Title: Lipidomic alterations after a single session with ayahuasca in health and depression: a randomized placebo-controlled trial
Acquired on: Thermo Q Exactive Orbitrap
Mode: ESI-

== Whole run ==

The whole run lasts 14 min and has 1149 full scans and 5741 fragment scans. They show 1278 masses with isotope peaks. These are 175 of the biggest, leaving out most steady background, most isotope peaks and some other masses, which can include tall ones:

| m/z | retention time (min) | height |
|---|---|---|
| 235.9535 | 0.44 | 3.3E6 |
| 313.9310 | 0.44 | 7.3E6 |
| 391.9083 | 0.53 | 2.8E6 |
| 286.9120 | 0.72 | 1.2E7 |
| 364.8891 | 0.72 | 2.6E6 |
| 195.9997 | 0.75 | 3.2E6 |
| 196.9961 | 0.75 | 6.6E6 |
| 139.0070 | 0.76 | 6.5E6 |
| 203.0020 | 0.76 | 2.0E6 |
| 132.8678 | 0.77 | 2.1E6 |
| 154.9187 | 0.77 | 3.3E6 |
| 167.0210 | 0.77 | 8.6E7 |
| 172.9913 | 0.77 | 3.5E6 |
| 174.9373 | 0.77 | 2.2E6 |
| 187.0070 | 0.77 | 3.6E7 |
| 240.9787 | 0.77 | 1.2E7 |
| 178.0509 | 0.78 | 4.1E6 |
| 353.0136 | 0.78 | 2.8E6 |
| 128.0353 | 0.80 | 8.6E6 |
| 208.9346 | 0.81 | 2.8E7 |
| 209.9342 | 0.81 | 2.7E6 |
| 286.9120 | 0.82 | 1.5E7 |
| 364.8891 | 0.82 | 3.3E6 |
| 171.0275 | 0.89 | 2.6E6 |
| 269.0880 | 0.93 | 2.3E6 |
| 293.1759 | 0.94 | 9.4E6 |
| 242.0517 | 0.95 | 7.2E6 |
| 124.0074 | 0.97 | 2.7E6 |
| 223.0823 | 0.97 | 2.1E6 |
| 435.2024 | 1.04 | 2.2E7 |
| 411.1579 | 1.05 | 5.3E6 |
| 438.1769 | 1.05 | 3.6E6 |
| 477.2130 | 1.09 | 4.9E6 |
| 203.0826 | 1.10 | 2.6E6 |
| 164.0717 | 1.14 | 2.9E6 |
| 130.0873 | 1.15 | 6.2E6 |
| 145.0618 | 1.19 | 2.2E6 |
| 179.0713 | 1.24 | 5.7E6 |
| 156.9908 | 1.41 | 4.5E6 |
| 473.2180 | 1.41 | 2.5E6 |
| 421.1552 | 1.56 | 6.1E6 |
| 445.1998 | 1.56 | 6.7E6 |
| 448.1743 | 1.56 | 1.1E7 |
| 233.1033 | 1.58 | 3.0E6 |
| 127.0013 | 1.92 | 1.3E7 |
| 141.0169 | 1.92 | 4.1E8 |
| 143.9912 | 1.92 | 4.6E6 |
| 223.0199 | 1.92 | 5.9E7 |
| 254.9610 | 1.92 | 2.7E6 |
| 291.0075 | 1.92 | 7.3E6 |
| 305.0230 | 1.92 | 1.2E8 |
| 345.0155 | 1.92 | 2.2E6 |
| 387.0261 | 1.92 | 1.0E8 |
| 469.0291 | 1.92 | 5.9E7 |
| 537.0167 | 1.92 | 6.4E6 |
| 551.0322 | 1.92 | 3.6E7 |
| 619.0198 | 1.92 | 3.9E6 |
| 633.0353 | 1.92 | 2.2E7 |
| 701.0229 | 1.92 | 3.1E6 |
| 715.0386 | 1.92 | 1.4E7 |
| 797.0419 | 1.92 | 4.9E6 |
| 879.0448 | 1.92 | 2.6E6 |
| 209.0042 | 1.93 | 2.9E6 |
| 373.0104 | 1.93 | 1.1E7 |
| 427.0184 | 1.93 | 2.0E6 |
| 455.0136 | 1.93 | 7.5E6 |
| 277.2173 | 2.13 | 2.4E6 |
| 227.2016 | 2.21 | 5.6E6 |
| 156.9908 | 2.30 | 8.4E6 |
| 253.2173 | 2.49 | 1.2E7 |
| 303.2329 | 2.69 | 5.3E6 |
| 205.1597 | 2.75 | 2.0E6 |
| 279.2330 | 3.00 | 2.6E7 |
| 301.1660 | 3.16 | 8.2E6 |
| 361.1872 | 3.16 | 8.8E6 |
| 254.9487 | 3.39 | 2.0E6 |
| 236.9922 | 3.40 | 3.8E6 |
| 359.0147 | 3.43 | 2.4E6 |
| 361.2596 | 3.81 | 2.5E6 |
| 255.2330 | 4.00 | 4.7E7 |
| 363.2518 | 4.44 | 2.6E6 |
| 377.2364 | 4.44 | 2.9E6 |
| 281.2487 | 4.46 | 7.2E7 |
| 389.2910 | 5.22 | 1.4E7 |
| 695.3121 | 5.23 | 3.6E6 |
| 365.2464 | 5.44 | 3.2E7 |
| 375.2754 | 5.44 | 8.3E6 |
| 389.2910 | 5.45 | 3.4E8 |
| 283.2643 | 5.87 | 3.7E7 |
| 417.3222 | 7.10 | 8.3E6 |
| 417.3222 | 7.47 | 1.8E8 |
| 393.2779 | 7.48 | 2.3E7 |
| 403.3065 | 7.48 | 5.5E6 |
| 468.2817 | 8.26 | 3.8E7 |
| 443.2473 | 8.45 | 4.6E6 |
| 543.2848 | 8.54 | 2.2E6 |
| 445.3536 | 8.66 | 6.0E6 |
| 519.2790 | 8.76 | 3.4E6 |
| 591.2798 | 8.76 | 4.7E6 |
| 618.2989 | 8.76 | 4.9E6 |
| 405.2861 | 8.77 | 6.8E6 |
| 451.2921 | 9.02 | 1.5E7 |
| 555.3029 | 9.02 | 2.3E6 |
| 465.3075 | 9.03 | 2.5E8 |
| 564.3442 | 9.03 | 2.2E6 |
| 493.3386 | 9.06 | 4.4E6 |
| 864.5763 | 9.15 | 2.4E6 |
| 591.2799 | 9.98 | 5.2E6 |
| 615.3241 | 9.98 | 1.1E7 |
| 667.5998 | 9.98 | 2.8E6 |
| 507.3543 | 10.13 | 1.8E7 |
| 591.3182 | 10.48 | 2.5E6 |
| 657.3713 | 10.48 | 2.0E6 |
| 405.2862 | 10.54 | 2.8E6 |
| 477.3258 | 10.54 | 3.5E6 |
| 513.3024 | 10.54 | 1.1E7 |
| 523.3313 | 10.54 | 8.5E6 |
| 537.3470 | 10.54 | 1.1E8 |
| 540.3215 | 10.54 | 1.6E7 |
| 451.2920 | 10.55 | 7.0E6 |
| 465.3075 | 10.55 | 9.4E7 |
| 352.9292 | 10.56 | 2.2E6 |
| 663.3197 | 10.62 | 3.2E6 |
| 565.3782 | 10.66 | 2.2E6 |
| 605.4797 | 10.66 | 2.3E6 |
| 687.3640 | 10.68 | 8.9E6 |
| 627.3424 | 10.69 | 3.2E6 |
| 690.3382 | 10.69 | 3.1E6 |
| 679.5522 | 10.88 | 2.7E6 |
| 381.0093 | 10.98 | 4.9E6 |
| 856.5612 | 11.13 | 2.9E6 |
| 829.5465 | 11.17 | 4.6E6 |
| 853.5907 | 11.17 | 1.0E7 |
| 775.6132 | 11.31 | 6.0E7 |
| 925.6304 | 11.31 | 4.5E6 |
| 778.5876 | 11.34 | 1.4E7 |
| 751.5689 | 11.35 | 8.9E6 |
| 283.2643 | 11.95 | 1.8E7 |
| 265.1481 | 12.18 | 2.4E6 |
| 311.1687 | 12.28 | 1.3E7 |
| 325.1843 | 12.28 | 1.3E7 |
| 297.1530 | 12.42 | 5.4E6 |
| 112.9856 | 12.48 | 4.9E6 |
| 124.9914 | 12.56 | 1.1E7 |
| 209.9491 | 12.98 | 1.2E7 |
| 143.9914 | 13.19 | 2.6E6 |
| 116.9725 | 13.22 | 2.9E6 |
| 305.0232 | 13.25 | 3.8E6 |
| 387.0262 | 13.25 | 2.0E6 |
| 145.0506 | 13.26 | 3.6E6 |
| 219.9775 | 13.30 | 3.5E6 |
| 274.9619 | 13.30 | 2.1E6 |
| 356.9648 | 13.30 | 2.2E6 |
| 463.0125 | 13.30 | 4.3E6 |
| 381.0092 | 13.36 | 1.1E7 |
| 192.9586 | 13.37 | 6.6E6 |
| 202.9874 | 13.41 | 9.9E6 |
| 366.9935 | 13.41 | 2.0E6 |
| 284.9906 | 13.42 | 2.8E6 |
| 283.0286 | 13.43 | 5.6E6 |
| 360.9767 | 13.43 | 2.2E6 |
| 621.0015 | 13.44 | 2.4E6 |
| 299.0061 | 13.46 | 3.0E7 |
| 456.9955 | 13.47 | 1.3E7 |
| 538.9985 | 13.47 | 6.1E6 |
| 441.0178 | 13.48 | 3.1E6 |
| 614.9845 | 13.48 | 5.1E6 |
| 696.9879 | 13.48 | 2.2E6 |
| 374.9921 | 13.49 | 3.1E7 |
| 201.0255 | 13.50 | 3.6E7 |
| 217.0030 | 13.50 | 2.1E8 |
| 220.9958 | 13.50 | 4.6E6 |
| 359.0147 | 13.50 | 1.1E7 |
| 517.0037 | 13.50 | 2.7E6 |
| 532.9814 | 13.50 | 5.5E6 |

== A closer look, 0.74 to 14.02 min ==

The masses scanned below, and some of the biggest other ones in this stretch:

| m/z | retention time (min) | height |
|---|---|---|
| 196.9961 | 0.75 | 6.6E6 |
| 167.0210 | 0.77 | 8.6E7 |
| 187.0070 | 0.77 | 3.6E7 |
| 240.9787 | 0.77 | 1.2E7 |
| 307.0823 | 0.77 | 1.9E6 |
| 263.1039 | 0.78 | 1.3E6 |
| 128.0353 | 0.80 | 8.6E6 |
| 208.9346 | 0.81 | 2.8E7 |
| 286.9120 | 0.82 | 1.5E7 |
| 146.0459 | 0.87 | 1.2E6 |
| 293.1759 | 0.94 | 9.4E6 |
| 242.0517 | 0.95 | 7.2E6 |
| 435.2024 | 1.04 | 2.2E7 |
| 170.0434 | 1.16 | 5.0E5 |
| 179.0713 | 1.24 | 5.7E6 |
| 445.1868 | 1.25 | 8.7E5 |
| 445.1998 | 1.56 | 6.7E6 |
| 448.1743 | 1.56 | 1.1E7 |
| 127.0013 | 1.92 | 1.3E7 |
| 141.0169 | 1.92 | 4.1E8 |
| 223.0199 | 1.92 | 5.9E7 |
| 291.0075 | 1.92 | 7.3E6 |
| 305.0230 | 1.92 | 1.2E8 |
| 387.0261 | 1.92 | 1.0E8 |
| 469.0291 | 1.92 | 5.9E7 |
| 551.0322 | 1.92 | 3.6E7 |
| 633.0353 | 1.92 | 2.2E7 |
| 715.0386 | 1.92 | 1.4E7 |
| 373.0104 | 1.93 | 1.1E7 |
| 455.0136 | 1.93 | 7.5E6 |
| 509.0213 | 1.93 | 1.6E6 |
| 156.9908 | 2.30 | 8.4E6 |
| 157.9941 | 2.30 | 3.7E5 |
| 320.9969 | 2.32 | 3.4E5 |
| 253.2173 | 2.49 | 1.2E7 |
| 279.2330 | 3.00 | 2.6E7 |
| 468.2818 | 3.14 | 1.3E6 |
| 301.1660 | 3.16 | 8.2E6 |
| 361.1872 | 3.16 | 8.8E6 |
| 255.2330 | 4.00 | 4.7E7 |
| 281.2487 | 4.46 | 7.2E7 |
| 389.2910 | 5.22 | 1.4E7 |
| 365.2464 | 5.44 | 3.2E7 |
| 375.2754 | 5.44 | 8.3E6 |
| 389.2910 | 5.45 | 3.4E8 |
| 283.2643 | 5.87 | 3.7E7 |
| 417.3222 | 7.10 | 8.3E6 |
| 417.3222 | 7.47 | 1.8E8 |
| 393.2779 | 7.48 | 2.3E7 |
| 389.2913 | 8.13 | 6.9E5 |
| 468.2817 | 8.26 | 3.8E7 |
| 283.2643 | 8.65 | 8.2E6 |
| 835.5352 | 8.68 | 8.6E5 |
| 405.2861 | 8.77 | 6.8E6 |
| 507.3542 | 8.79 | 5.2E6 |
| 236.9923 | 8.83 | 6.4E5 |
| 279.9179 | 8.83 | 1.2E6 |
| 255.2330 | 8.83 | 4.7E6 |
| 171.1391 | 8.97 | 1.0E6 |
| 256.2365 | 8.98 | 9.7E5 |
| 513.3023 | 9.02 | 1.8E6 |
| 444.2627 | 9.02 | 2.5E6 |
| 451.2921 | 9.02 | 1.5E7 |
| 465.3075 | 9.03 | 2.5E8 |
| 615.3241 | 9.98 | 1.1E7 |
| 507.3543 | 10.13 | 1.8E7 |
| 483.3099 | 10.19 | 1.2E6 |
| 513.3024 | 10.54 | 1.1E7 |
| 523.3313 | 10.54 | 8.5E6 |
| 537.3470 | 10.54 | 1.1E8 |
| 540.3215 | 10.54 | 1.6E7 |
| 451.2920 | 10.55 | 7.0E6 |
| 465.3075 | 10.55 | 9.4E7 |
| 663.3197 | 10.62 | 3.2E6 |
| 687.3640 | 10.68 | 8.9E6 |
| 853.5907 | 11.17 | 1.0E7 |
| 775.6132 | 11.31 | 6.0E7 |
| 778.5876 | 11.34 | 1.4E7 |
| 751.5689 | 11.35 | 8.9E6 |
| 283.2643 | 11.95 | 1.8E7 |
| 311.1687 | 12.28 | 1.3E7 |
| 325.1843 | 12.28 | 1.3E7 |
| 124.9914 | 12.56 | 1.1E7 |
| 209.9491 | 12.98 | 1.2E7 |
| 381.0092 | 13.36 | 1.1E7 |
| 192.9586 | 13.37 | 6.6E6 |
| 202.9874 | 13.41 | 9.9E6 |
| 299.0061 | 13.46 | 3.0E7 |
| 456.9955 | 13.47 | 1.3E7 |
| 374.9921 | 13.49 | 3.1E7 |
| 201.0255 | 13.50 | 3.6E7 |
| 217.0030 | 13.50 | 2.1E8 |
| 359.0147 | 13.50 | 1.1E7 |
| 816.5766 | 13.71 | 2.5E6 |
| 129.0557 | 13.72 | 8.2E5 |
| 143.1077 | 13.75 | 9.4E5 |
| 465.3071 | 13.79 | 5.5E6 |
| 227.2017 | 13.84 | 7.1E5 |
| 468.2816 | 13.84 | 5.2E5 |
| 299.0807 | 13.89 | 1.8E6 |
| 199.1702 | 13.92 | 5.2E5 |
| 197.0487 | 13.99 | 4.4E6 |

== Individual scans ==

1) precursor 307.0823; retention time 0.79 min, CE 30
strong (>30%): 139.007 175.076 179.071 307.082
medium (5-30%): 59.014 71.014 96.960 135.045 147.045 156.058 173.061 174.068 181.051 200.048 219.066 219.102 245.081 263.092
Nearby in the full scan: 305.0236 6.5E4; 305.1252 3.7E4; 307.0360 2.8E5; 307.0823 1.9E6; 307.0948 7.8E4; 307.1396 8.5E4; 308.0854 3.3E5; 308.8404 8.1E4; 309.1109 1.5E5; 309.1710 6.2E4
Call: Ion formula C15H15O7-; adduct and structure open. Estimated probability 0.93.
Annotated peaks:
59.014 C2H3O2-
71.014 C3H3O2-
135.045 C8H7O2-
147.045 C9H7O2-
156.058 C11H8O-•
173.061 C11H9O2-
174.068 C11H10O2-•
175.076 C11H11O2-
179.071 C10H11O3-
181.051 C9H9O4-
200.048 C12H8O3-•
219.066 C12H11O4-
219.102 C13H15O3-
245.081 C14H13O4-
263.092 C14H15O5-
307.082 precursor

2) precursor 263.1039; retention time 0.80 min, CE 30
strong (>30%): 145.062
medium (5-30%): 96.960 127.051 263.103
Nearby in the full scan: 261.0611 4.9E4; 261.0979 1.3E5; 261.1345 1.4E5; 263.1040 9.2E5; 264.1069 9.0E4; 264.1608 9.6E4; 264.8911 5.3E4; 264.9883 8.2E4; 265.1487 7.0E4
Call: Level 3: C13H16N2O4 | [M-H]- | Phenylacetylglutamine or isomer | c1ccc(CC(=O)NC(CCC(N)=O)C(=O)O)cc1. Compound class: Organic acids and derivatives / Carboxylic acids and derivatives.
Annotated peaks:
127.051 C5H7N2O2-
145.062 C5H9N2O3-
263.103 precursor

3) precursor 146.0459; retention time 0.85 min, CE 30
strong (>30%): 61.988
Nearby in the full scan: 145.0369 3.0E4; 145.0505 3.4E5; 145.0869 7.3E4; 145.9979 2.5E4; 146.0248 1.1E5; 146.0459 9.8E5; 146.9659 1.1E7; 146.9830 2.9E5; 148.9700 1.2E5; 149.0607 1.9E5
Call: Ion formula C5H8NO4-; adduct and structure open. Estimated probability 1.00.

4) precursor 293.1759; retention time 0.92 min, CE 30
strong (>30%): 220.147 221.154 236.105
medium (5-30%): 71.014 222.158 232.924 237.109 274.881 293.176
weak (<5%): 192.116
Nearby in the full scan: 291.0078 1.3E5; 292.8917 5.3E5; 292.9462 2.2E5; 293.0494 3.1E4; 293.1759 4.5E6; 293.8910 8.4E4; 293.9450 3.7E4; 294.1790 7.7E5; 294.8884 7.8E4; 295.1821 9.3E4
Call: Ion formula C17H25O4-; adduct and structure open. Estimated probability 1.00.
Annotated peaks:
71.014 C3H3O2-
220.147 C14H20O2-•
221.154 C14H21O2-
236.105 C13H16O4-•
293.176 precursor

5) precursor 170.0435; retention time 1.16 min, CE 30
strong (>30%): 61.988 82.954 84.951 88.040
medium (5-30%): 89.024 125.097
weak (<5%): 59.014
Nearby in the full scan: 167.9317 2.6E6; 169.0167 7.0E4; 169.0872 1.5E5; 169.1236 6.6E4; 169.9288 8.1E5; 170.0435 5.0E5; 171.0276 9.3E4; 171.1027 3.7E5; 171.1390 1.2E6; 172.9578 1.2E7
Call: Low-mass fragments fit 89.024 C3H5O3-, 88.040 C3H6NO2-. The spectrum may be mixed.

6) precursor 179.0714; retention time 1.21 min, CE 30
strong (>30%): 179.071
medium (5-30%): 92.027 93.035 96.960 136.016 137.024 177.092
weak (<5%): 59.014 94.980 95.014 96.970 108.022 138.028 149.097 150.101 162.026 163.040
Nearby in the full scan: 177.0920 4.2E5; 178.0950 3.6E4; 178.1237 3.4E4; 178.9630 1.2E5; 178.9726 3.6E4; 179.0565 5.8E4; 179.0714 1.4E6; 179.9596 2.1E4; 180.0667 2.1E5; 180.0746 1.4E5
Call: Level 3: C10H12O3 | [M-H]- | Propylparaben or isomer | c1cc(C(=O)OCCC)ccc1O Ambiguous: Ethyl 2-methoxybenzoate (CCOC(=O)c1ccccc1OC) fits too. Belongs to Benzenoids > Benzene and substituted derivatives.
Annotated peaks:
92.027 C6H4O-•
93.035 C6H5O-
95.014 C5H3O2-
136.016 C7H4O3-•
137.024 C7H5O3-
179.071 precursor

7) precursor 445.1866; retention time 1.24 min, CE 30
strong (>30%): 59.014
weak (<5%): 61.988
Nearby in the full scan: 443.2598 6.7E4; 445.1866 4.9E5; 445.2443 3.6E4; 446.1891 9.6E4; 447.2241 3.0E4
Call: Best ion formula, uncertain: C24H29O8-. Estimated probability 0.56.
Annotated peaks:
59.014 C2H3O2-

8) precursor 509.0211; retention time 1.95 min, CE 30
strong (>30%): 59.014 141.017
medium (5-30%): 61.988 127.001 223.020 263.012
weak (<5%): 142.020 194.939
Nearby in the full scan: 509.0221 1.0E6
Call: Reads as salt cluster ion (C12H19O13Na6-). Estimated probability 0.65.

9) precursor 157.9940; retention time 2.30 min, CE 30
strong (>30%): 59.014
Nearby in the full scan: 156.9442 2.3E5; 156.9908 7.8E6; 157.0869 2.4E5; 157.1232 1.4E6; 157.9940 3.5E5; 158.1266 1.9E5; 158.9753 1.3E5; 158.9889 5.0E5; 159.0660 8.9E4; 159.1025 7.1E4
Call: Best ion formula, uncertain: C2H6O6P-. What was isolated is the M+1 isotope of that ion. Estimated probability 0.66.

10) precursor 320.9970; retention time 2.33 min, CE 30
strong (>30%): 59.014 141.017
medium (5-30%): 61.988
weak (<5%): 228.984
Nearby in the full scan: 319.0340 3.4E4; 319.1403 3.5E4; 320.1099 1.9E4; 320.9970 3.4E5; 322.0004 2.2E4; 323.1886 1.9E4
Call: Reads as salt cluster ion (C6H12O10PNa2-). Estimated probability 0.96.

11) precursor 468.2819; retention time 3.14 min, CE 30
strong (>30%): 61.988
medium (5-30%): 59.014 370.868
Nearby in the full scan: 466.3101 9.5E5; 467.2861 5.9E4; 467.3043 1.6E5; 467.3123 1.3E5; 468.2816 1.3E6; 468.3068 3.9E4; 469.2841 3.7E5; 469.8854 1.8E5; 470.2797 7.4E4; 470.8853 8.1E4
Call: Low-mass fragments fit 59.014 C2H3O2-. Ranked ion formulas (unconfirmed): C21H42NO10- 0.78.

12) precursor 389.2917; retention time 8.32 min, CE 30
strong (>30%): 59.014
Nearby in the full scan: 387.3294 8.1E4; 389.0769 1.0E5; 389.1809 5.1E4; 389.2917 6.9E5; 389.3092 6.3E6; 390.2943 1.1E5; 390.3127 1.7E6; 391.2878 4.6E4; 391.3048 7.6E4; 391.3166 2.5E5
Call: Best ion formula, uncertain: C21H41O6-. This scan alone may not settle the call. Estimated probability 0.87. The spectrum may be mixed.
Annotated peaks:
59.014 C2H3O2-

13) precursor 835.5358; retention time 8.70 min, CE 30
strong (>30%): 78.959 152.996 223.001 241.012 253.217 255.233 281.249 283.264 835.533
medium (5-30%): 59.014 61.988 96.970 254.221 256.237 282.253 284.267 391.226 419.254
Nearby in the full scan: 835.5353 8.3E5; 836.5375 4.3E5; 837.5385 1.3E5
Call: Fragments are those of a phosphatidylinositol. Mass fits PI 34:1, C43H81O13P, as [M-H]-. Only the total of carbons and double bonds is known.
Annotated peaks:
59.014 C2H3O2-
78.959 O3P-
96.970 H2O4P-
152.996 C3H6O5P-
223.001 C6H8O7P-
241.012 C6H10O8P-
253.217 C16H29O2-
255.233 C16H31O2-
281.249 C18H33O2-
283.264 C18H35O2-
391.226 C19H36O6P-
835.533 precursor

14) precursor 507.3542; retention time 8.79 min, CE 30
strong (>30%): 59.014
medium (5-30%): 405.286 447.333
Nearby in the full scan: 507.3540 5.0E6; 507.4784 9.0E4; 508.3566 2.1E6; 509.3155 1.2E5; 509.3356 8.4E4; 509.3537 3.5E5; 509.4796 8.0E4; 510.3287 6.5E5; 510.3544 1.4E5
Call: Ranked ion formulas (unconfirmed): C26H51O9- 0.89. Assuming C26H51O9-: assigned product ions: 447.333 C24H47O7-, 405.286 C21H41O7-, 59.014 C2H3O2-.

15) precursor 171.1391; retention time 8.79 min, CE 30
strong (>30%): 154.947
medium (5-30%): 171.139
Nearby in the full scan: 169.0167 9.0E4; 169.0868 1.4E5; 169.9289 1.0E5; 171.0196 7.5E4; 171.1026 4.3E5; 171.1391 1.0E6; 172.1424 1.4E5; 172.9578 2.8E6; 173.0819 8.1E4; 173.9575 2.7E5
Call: Ion C10H19O2-, likely [M-H]- of C10H20O2; structure open. Some main peaks are unassigned, so the spectrum may be mixed.

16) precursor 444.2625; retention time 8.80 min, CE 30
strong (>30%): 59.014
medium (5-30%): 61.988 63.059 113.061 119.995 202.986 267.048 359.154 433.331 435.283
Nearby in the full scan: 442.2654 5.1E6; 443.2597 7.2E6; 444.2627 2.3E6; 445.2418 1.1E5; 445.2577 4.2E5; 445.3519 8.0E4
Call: Low-mass fragments fit 113.061 C6H9O2-, 59.014 C2H3O2-.

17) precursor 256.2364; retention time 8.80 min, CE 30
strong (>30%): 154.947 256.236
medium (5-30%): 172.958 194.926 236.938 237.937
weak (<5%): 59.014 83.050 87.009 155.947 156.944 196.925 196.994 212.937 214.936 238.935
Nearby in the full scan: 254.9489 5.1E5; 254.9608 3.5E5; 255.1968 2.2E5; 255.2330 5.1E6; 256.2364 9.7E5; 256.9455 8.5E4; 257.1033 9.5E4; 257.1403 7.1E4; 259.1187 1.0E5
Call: Ion formula C16H31O2-; adduct and structure open. What was isolated is the M+1 isotope of that ion.

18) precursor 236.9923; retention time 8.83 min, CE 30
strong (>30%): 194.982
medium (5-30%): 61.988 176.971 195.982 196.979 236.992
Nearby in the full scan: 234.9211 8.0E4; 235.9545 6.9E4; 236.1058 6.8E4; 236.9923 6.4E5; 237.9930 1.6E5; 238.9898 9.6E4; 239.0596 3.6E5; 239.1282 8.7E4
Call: Likely inorganic or metal-containing ion. Estimated probability 0.80.

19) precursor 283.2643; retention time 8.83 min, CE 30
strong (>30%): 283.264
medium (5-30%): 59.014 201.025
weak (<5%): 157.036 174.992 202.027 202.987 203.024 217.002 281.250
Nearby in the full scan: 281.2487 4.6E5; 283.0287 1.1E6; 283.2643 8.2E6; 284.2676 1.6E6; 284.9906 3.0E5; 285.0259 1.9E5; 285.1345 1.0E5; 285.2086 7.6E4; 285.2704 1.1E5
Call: Ion C18H35O2-, likely [M-H]- of C18H36O2; structure open.

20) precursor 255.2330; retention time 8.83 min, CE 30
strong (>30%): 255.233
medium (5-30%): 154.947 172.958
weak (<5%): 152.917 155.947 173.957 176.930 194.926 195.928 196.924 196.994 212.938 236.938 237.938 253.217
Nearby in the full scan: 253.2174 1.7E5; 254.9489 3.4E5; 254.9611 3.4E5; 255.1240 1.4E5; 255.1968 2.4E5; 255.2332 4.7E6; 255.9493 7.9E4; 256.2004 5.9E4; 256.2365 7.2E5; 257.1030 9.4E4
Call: Ion formula C16H31O2-; adduct and structure open.

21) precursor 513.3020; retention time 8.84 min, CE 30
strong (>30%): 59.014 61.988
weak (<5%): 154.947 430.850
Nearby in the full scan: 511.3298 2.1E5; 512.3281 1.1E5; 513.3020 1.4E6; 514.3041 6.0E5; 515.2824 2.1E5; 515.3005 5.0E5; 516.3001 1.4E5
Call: Low-mass fragments fit 59.014 C2H3O2-. Ranked ion formulas (unconfirmed): C22H45N2O11- 0.16.

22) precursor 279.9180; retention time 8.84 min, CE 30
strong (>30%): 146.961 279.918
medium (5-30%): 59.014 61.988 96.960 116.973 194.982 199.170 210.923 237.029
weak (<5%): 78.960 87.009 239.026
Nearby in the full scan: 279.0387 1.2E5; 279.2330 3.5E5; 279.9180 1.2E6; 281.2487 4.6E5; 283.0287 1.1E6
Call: Ion formula C2F6NO4S2-; adduct and structure open. Estimated probability 1.00.

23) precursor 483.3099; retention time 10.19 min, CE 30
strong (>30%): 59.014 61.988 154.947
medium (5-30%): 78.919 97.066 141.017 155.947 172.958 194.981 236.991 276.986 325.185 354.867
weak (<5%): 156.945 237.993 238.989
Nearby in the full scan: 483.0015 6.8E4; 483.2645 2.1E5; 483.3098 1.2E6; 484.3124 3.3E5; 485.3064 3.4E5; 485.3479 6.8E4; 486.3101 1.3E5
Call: Low-mass fragments fit 97.066 C6H9O-, 59.014 C2H3O2-.

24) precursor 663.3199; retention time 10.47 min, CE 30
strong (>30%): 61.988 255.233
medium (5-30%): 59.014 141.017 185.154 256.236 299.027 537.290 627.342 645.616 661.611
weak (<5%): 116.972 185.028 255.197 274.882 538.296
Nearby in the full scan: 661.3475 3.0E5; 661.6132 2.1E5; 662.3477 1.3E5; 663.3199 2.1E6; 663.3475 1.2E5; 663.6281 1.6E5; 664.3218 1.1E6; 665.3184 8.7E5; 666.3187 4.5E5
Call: The ion is best explained as C23H51F3N4O12P-.
Annotated peaks:
59.014 C2H3O2-
141.017 C4H4F3O2-
185.154 C11H21O2-
255.197 C15H27O3-
255.233 C16H31O2-
537.290 C19H46N4O11P-

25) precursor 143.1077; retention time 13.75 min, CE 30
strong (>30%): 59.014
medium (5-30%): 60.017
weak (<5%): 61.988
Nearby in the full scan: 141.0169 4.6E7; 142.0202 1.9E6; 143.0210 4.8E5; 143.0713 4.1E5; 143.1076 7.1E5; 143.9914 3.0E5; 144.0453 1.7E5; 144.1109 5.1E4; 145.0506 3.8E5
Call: Ion C8H15O2-, likely [M-H]- of C8H16O2; structure open. Estimated probability 0.93.
Possible structures for C8H16O2 [M-H]- (probability):
0.26 Hexyl acetate, CCCCCCOC(C)=O
0.74 none of these
Annotated peaks:
59.014 C2H3O2-

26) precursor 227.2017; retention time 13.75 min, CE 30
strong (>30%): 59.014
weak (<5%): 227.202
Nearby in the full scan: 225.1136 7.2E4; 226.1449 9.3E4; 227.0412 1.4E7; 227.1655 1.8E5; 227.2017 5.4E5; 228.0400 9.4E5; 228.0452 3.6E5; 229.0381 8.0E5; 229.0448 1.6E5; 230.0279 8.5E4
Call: Ion C14H27O2-, likely [M-H]- of C14H28O2; structure open. Estimated probability 0.98. Class: Fatty Acyls.
Possible structures for C14H28O2 [M-H]- (probability):
0.45 Dodecyl acetate, CCCCCCCCCCCCOC(C)=O
0.55 none of these
Annotated peaks:
59.014 C2H3O2-
227.202 precursor

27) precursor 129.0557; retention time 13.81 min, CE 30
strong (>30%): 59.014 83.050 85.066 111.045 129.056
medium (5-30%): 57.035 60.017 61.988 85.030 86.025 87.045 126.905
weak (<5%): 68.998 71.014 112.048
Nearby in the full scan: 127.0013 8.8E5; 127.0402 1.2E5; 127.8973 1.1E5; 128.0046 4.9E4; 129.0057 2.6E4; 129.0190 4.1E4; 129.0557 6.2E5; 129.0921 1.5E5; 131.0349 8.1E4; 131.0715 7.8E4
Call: Ion formula C6H9O3-; adduct and structure open. Estimated probability 1.00. Class: Lactones.
Annotated peaks:
57.035 C3H5O-
59.014 C2H3O2-
68.998 C3HO2-
71.014 C3H3O2-
83.050 C5H7O-
85.030 C4H5O2-
85.066 C5H9O-
87.045 C4H7O2-
111.045 C6H7O2-
129.056 precursor

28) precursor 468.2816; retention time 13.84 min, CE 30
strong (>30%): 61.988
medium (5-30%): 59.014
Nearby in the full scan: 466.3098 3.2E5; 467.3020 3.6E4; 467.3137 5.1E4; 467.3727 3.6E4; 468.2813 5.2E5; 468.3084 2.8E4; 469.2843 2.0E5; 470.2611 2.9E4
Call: Level 4: C21H42NO10-.
Annotated peaks:
59.014 C2H3O2-

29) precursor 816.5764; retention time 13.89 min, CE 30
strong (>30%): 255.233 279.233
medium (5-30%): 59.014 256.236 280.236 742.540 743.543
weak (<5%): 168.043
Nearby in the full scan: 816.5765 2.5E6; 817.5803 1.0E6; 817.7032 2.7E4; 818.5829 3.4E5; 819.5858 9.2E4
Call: Level 3: PC 16:0_18:2 | C42H80NO8P | [M+CH3COO]-. Chain lengths come from the fragments; sn-positions and double-bond positions are open.
Annotated peaks:
59.014 C2H3O2-
168.043 C4H11NO4P-
255.233 C16H31O2-
279.233 C18H31O2-
742.540 C41H77NO8P-

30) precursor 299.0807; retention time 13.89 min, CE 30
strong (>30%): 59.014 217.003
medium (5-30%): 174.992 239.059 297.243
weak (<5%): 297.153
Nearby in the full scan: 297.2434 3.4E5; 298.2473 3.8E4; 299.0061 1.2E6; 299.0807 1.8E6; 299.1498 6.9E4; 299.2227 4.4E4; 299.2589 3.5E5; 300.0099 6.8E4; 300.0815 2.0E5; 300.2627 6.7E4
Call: Formula only (level 4): ion C10H19O8S-; adduct uncertain.
Annotated peaks:
59.014 C2H3O2-
174.992 C2H7O7S-
217.003 C4H9O8S-
239.059 C8H15O6S-

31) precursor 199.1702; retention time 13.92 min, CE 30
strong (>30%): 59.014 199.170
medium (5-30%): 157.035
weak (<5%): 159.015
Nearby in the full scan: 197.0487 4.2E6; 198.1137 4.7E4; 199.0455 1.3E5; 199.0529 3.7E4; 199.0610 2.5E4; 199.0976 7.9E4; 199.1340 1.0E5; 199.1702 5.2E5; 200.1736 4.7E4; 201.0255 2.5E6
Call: Ion C12H23O2-, likely [M-H]- of C12H24O2; structure open. Estimated probability 0.99.
Possible structures for C12H24O2 [M-H]- (probability):
0.30 Decyl acetate, CCCCCCCCCCOC(C)=O
0.05 Methyl undecanoate, CCCCCCCCCCC(=O)OC
0.04 Ethyl decanoate, CCCCCCCCCC(=O)OCC
0.03 Octyl isobutyrate, CCCCCCCCOC(=O)C(C)C
0.58 none of these
Annotated peaks:
59.014 C2H3O2-
199.170 precursor

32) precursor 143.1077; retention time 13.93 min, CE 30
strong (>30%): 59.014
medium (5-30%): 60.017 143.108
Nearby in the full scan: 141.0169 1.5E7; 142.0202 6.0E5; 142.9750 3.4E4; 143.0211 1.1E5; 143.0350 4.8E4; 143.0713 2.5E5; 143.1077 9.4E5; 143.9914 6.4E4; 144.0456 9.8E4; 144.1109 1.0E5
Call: Ion C8H15O2-, likely [M-H]- of C8H16O2; structure open. Estimated probability 0.93.
Possible structures for C8H16O2 [M-H]- (probability):
0.26 Hexyl acetate, CCCCCCOC(C)=O
0.74 none of these
Annotated peaks:
59.014 C2H3O2-
143.108 precursor

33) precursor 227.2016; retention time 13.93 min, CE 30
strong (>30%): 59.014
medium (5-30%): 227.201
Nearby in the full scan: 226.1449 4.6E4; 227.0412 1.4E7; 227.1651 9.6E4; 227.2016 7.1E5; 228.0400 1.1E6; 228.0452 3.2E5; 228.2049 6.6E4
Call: Ion C14H27O2-, likely [M-H]- of C14H28O2; structure open. Estimated probability 0.98. Class: Fatty Acyls.
Possible structures for C14H28O2 [M-H]- (probability):
0.45 Dodecyl acetate, CCCCCCCCCCCCOC(C)=O
0.55 none of these
Annotated peaks:
59.014 C2H3O2-
227.201 precursor

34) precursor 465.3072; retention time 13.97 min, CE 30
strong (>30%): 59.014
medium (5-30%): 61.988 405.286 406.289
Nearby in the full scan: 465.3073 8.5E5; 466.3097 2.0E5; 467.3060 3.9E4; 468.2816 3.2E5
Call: The ion is best explained as C23H45O9-.
Annotated peaks:
59.014 C2H3O2-
405.286 C21H41O7-

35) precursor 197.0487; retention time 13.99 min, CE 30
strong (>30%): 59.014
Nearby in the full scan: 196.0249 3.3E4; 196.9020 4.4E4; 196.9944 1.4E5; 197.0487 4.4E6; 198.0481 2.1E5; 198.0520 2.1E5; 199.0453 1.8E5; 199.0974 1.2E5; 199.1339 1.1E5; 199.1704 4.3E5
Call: Best formula C6H14O5S as [M-H]-; not identified further.
Annotated peaks:
59.014 C2H3O2-

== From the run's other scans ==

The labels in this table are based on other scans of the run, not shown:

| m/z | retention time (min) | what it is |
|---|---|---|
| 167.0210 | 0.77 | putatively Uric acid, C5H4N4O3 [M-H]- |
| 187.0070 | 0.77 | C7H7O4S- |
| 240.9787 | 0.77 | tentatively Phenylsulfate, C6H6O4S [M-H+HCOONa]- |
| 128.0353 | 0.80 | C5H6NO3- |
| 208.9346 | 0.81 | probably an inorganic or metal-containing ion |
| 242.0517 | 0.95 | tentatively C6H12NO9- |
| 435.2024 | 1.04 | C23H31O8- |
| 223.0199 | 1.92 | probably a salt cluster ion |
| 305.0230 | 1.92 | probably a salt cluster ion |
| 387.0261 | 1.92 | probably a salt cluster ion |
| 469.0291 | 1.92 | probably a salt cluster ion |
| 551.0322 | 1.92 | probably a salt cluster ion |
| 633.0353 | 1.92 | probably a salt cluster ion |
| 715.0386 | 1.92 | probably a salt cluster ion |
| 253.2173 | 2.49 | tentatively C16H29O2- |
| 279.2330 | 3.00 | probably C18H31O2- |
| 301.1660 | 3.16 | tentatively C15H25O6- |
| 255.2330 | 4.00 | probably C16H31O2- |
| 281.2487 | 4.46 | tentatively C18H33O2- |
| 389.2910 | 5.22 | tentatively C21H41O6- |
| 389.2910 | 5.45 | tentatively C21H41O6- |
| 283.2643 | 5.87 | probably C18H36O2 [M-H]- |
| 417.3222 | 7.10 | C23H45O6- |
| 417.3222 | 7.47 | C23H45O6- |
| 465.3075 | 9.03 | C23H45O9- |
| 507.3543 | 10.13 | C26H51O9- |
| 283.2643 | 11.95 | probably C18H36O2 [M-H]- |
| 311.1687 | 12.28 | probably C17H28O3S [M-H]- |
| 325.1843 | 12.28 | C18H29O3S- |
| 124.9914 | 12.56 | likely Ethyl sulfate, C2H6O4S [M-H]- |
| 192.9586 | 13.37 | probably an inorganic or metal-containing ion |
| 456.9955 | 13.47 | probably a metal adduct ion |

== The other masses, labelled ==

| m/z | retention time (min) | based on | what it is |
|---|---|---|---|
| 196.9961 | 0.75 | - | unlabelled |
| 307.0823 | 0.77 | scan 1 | C15H15O7- |
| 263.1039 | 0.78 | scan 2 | tentatively Phenylacetylglutamine or an isomer, C13H16N2O4 [M-H]- |
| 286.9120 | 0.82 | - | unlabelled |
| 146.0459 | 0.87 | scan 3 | C5H8NO4- |
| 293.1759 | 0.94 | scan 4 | C17H25O4- |
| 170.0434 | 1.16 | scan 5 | unlabelled |
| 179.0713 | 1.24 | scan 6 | tentatively Propylparaben or an isomer, C10H12O3 [M-H]- |
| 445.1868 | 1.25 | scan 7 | tentatively C24H29O8- |
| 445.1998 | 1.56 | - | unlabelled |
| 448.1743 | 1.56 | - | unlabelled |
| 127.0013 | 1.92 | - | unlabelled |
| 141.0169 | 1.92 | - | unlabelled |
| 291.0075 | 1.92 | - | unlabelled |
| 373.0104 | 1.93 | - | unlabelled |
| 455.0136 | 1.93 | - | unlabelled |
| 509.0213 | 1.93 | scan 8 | probably a salt cluster ion |
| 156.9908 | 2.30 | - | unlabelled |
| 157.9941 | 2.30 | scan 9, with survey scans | probably an isotope peak of 156.9908 |
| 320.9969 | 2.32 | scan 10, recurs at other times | probably a salt cluster ion (perhaps background, or a peak's tail) |
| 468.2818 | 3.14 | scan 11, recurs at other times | unlabelled (perhaps background, or a peak's tail) |
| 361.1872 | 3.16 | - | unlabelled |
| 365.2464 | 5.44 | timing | probably [M+Cl]- of the molecule that gives 389.2910 (tentatively C19H38O4) |
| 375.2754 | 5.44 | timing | probably [M+HCOO]- of the molecule that gives 389.2910 (tentatively C19H38O4) |
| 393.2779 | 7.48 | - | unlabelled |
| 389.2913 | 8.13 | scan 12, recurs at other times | tentatively C21H41O6- (the spectrum may be mixed) (perhaps background, or a peak's tail) |
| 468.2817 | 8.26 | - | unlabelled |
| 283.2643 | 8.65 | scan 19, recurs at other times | probably C18H36O2 [M-H]- (perhaps background, or a peak's tail) |
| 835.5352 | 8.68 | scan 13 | PI 34:1, C43H81O13P [M-H]- |
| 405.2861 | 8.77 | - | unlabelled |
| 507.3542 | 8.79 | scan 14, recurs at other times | unlabelled (perhaps background, or a peak's tail) |
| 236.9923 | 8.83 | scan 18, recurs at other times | probably an inorganic or metal-containing ion (perhaps background, or a peak's tail) |
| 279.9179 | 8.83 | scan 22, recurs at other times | C2F6NO4S2- (perhaps background, or a peak's tail) |
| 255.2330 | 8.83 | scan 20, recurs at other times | probably C16H31O2- (perhaps background, or a peak's tail) |
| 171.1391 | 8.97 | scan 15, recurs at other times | probably C10H20O2 [M-H]- (the spectrum may be mixed) (perhaps background, or a peak's tail) |
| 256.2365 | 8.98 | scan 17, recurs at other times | perhaps an isotope peak of C16H31O2- (perhaps background, or a peak's tail) |
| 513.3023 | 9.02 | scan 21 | unlabelled |
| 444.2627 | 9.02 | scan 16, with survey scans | probably an isotope peak of 441.2631 |
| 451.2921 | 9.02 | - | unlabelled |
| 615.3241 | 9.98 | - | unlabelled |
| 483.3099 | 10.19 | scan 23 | unlabelled |
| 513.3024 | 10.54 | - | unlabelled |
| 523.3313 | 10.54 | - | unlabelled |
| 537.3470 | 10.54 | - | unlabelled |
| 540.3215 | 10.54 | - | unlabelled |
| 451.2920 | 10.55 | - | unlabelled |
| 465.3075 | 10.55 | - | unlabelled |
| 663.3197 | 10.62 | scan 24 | C23H51F3N4O12P- |
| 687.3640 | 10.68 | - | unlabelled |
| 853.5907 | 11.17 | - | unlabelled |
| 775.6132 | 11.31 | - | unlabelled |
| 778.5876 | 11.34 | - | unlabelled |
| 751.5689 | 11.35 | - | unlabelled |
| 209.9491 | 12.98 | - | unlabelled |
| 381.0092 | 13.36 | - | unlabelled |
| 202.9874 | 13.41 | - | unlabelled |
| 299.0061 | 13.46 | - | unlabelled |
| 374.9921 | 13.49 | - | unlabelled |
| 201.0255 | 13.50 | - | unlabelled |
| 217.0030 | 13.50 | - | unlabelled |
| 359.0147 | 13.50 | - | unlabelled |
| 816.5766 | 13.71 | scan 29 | PC 16:0_18:2, C42H80NO8P [M+CH3COO]- |
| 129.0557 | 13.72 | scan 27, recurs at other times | C6H9O3- (perhaps background, or a peak's tail) |
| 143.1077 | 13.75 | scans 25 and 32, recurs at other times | probably C8H16O2 [M-H]- (perhaps background, or a peak's tail) |
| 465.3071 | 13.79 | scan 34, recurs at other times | C23H45O9- (perhaps background, or a peak's tail) |
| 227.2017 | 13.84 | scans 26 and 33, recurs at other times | probably C14H28O2 [M-H]- (perhaps background, or a peak's tail) |
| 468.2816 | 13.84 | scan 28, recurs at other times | C21H42NO10- (perhaps background, or a peak's tail) |
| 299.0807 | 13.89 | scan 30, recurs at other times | C10H19O8S- (perhaps background, or a peak's tail) |
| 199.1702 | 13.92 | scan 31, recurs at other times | probably C12H24O2 [M-H]- (perhaps background, or a peak's tail) |
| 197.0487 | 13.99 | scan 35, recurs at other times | probably C6H14O5S [M-H]- (perhaps background, or a peak's tail) |

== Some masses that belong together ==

- At 5.45 min, 3 masses probably come from one molecule, C19H38O4: 389.2910 [M+CH3COO]-, 375.2754 [M+HCOO]- and 365.2464 [M+Cl]-.